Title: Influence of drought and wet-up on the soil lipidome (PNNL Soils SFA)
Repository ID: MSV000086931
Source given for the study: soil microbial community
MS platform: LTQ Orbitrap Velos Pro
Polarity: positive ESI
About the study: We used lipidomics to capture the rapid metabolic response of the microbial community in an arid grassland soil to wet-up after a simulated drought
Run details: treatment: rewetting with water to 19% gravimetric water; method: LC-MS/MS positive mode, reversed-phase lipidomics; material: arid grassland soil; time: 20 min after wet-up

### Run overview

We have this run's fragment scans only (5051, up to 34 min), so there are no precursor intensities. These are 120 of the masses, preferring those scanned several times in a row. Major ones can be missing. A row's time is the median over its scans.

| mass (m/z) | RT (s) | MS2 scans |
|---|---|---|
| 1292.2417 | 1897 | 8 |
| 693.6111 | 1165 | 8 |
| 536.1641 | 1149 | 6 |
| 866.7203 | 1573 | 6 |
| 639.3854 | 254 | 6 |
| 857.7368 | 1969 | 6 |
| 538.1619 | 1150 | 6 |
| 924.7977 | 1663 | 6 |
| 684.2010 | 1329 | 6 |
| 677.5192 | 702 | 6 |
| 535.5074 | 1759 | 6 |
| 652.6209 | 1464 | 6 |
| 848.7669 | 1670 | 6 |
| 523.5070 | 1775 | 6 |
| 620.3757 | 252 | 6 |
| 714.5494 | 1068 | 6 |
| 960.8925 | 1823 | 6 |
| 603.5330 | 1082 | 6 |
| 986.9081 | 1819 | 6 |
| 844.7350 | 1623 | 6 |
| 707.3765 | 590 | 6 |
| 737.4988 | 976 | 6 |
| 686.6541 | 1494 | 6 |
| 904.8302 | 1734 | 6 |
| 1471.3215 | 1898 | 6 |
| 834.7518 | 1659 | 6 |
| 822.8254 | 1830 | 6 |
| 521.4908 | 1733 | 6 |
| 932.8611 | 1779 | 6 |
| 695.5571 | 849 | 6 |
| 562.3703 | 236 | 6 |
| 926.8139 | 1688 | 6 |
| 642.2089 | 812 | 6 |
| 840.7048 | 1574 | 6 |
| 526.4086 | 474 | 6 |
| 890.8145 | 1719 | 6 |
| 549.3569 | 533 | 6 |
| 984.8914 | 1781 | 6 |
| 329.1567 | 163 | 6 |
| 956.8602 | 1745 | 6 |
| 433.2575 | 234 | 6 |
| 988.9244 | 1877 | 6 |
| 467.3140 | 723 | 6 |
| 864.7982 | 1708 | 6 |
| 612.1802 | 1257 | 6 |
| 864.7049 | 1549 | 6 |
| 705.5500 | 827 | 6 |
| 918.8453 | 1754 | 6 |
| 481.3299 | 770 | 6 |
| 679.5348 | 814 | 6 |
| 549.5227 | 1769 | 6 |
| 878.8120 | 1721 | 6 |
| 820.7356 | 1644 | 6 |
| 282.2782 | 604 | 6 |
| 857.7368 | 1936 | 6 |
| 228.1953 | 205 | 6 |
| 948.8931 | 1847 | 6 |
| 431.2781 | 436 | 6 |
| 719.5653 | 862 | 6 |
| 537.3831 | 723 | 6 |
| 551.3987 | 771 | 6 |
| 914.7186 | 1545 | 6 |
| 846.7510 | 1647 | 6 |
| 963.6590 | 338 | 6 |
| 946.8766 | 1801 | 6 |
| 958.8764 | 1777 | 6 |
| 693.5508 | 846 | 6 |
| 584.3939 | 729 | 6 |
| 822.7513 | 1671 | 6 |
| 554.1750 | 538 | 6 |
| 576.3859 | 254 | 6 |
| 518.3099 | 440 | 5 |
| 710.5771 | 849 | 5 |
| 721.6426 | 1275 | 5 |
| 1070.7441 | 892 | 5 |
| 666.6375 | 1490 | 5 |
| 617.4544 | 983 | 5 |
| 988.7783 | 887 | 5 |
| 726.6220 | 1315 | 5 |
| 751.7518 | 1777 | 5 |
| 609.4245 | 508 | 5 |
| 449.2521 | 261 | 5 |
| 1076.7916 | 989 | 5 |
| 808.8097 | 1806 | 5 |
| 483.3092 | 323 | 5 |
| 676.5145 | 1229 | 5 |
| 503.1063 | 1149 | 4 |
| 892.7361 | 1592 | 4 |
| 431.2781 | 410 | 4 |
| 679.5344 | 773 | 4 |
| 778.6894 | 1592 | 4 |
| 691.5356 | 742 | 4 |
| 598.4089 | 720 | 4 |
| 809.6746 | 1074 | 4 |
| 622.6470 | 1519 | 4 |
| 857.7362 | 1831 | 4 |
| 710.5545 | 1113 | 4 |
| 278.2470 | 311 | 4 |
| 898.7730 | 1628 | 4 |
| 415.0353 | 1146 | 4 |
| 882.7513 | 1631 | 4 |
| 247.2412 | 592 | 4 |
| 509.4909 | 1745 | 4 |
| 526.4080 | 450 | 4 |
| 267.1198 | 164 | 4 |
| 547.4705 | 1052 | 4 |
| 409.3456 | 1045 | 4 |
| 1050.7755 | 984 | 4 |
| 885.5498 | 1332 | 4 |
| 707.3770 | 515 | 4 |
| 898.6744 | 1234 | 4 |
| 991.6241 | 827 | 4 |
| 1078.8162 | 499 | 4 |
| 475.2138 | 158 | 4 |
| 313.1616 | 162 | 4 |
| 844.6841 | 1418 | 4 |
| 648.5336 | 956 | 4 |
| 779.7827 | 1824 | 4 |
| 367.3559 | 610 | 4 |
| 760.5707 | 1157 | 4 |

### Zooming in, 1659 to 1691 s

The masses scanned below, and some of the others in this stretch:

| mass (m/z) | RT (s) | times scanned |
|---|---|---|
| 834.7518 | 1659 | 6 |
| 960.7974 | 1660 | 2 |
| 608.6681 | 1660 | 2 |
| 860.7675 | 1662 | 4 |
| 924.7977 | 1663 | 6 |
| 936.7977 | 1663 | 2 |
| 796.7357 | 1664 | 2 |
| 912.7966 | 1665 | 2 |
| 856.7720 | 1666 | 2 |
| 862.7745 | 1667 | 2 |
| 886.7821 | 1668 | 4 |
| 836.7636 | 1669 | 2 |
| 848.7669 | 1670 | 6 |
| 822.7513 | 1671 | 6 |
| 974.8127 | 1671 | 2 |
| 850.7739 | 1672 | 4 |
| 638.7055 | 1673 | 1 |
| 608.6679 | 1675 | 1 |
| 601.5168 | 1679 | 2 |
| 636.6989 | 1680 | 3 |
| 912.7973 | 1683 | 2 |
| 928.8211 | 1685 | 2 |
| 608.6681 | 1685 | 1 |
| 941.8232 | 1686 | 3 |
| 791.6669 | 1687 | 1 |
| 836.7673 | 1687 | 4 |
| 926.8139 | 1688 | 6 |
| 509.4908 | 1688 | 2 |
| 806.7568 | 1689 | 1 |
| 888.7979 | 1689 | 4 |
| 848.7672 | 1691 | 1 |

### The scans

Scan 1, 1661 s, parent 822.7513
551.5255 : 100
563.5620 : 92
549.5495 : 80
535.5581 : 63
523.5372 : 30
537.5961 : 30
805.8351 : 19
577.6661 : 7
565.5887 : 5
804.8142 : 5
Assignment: Best ion formula, uncertain: C51H100NO6+.
Assigned peaks:
  565.5887 C38H77O2+
  537.5961 C37H77O+

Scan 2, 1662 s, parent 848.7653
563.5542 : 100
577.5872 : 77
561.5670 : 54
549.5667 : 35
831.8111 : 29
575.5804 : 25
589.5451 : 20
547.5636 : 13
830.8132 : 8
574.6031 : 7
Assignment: Best ion formula, uncertain: C53H102NO6+. A better scan would help confirm this.

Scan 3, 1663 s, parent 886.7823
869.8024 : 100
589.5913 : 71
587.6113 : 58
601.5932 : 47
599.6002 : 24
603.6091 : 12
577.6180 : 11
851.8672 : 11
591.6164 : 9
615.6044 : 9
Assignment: Composition C56H104NO6+; not identified further. A better scan would help confirm this.

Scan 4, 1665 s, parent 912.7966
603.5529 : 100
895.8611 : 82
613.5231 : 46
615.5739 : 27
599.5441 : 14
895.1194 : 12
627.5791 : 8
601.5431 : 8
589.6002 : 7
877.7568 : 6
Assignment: Best ion formula, uncertain: C58H106NO6+. Likely class: Glycerolipids.
Assigned peaks:
  603.5529 C36H75O6+

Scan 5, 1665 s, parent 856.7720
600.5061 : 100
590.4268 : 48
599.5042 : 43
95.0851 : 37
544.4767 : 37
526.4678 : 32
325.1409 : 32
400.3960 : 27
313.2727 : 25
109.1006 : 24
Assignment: Best ion formula, uncertain: C55H102NO5+. A better scan would help confirm this.

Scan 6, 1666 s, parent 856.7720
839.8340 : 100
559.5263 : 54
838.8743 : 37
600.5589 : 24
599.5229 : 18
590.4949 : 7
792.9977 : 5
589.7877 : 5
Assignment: Best ion formula, uncertain: C55H102NO5+. A better scan would help confirm this.

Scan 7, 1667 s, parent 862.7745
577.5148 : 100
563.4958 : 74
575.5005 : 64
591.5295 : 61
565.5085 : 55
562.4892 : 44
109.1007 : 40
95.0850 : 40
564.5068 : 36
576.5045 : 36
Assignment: Best ion formula, uncertain: C54H102NO6+. The selected precursor is its M+2 isotope peak.

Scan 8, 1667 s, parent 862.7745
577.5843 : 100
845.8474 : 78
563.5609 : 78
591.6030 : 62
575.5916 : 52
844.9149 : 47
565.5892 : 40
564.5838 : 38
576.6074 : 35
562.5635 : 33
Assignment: Best ion formula, uncertain: C54H102NO6+. The selected precursor is its M+2 isotope peak.

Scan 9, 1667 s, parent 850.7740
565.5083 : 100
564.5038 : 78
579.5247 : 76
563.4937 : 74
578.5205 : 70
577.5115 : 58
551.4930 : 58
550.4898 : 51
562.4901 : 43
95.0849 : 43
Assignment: Best ion formula, uncertain: C53H102NO6+. The selected precursor is its M+2 isotope peak.

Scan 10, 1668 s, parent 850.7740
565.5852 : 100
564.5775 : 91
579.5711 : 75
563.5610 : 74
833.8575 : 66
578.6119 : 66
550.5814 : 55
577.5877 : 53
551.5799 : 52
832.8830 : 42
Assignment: Best ion formula, uncertain: C53H102NO6+. The selected precursor is its M+2 isotope peak.

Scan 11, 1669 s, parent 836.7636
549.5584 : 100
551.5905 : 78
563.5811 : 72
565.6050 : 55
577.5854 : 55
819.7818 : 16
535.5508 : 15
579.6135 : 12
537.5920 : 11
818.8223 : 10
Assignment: Composition C52H102NO6+; not identified further. A better scan would help confirm this.

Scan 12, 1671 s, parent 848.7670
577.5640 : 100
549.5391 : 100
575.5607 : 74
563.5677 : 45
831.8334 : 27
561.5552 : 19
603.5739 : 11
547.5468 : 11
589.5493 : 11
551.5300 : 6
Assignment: Best ion formula, uncertain: C53H102NO6+.

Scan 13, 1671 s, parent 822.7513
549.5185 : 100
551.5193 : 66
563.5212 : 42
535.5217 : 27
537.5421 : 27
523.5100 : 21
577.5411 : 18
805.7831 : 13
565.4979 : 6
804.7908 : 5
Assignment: Best ion formula, uncertain: C51H100NO6+.

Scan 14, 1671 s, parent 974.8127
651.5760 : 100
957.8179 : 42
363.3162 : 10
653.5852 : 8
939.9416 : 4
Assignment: Best ion formula, uncertain: C63H108NO6+.
Assigned peaks:
  653.5852 C44H77O3+

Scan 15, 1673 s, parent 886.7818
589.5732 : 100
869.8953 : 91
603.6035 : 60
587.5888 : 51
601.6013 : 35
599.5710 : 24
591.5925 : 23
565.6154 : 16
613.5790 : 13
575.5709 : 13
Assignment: Best ion formula, uncertain: C56H104NO6+.

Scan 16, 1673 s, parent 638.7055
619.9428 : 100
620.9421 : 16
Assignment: Likely inorganic or metal-containing ion. A better scan would help confirm this.

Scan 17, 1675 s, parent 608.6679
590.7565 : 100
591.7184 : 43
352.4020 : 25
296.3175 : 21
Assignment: Best ion formula, uncertain: C41H86NO+.

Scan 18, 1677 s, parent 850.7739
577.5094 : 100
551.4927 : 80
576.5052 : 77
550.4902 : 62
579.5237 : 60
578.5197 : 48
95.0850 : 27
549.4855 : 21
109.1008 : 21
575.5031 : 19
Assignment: Composition C53H102NO6+; not identified further. The selected precursor is its M+2 isotope peak.

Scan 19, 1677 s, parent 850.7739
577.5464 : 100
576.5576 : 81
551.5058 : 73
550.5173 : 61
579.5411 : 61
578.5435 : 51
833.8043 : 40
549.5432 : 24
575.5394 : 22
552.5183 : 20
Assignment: Composition C53H102NO6+; not identified further. The selected precursor is its M+2 isotope peak.

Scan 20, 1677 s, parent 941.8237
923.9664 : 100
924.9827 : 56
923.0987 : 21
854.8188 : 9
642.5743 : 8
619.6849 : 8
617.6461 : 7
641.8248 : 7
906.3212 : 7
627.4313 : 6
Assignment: Best ion formula, uncertain: C59H109N2O6+. This ion alone may not settle the call.

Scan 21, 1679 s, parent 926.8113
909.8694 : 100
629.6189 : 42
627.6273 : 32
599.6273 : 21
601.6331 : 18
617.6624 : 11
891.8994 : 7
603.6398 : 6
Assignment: Best ion formula, uncertain: C59H108NO6+. A better scan would help confirm this. Much of the strong signal is not assigned to this ion.

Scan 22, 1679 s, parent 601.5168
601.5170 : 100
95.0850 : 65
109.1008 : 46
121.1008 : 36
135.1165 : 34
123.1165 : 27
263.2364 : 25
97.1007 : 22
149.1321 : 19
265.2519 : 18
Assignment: Best ion formula, uncertain: C39H69O4+.
Assigned peaks:
  601.5170 C39H69O4+ precursor
  265.2519 C18H33O+
  263.2364 C18H31O+
  149.1321 C11H17+
  135.1165 C10H15+
  123.1165 C9H15+
  121.1008 C9H13+
  109.1008 C8H13+
  97.1007 C7H13+
  95.0850 C7H11+

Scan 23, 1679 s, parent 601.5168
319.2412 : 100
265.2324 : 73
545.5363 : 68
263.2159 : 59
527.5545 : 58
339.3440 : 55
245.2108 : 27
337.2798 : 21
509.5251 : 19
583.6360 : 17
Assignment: Best ion formula, uncertain: C39H69O4+.

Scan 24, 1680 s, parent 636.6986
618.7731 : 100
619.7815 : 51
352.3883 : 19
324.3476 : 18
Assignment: Likely inorganic or metal-containing ion. A better scan would help confirm this.

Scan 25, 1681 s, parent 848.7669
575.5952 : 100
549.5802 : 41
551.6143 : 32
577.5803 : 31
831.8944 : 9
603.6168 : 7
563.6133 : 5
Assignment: Best ion formula, uncertain: C53H102NO6+. A better scan would help confirm this.

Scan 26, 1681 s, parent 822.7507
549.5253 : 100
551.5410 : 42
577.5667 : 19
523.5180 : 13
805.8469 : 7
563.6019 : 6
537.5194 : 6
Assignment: Composition C51H100NO6+; not identified further. A better scan would help confirm this.

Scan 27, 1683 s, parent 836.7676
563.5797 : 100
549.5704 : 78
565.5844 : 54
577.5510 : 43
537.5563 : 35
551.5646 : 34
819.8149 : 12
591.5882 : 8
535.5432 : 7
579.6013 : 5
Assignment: Best ion formula, uncertain: C52H102NO6+.

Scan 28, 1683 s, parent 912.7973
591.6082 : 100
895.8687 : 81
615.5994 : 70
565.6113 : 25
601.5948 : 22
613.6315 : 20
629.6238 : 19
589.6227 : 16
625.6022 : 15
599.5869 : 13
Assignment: Best ion formula, uncertain: C58H106NO6+.

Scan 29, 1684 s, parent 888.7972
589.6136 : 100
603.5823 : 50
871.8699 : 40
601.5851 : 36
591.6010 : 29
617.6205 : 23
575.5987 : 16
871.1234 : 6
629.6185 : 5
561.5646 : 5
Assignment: Best ion formula, uncertain: C56H106NO6+.

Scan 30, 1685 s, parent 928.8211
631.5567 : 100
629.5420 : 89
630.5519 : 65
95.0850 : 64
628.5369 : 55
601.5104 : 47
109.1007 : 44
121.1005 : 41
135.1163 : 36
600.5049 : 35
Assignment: Composition C59H108NO6+; not identified further. The selected precursor is its M+2 isotope peak.

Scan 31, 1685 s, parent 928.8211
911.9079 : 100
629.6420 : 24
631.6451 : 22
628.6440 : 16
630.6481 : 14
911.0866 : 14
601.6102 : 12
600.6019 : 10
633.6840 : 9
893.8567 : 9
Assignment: Best ion formula, uncertain: C59H108NO6+. The selected precursor is its M+2 isotope peak.

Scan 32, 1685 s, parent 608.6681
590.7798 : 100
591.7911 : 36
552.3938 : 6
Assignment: Likely inorganic or metal-containing ion. A better scan would help confirm this.

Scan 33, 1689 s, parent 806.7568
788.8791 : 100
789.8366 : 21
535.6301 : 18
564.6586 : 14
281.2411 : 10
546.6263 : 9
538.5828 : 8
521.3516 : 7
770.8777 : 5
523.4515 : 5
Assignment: Best ion formula, uncertain: C51H100NO5+.

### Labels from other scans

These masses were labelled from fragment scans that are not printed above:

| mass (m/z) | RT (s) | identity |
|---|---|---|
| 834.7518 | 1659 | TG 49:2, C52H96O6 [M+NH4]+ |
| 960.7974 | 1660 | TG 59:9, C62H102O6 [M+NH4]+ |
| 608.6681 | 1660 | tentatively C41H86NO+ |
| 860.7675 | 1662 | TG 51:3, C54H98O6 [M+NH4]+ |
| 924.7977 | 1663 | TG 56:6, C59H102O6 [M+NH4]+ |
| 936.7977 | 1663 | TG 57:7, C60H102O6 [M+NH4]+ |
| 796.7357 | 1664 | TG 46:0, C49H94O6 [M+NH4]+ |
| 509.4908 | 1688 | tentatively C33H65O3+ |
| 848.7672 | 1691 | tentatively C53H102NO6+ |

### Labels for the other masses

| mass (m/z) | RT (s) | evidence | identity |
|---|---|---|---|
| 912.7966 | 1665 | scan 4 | tentatively C58H106NO6+ |
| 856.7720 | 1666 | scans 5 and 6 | tentatively C55H102NO5+ |
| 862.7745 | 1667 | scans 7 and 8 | perhaps an isotope peak of C54H102NO6+ |
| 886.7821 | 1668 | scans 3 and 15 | probably C56H104NO6+ |
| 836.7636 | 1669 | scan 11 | probably C52H102NO6+ |
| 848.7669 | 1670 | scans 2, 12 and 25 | tentatively C53H102NO6+ |
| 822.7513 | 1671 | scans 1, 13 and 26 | tentatively C51H100NO6+ |
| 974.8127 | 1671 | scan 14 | tentatively C63H108NO6+ |
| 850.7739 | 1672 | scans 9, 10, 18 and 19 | perhaps an isotope peak of C53H102NO6+ |
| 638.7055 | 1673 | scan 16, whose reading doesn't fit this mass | unknown |
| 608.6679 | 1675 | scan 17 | tentatively C41H86NO+ |
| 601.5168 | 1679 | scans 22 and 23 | tentatively C39H69O4+ |
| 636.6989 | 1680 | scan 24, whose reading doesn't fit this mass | unknown |
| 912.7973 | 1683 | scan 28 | tentatively C58H106NO6+ |
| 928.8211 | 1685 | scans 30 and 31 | perhaps an isotope peak of C59H108NO6+ |
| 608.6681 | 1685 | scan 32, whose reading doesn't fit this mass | unknown |
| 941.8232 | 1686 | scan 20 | tentatively C59H109N2O6+ |
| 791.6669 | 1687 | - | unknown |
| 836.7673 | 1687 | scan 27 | tentatively C52H102NO6+ |
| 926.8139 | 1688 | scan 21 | tentatively C59H108NO6+ (the spectrum may be mixed) |
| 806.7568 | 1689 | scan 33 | tentatively C51H100NO5+ |
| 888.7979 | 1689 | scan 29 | tentatively C56H106NO6+ |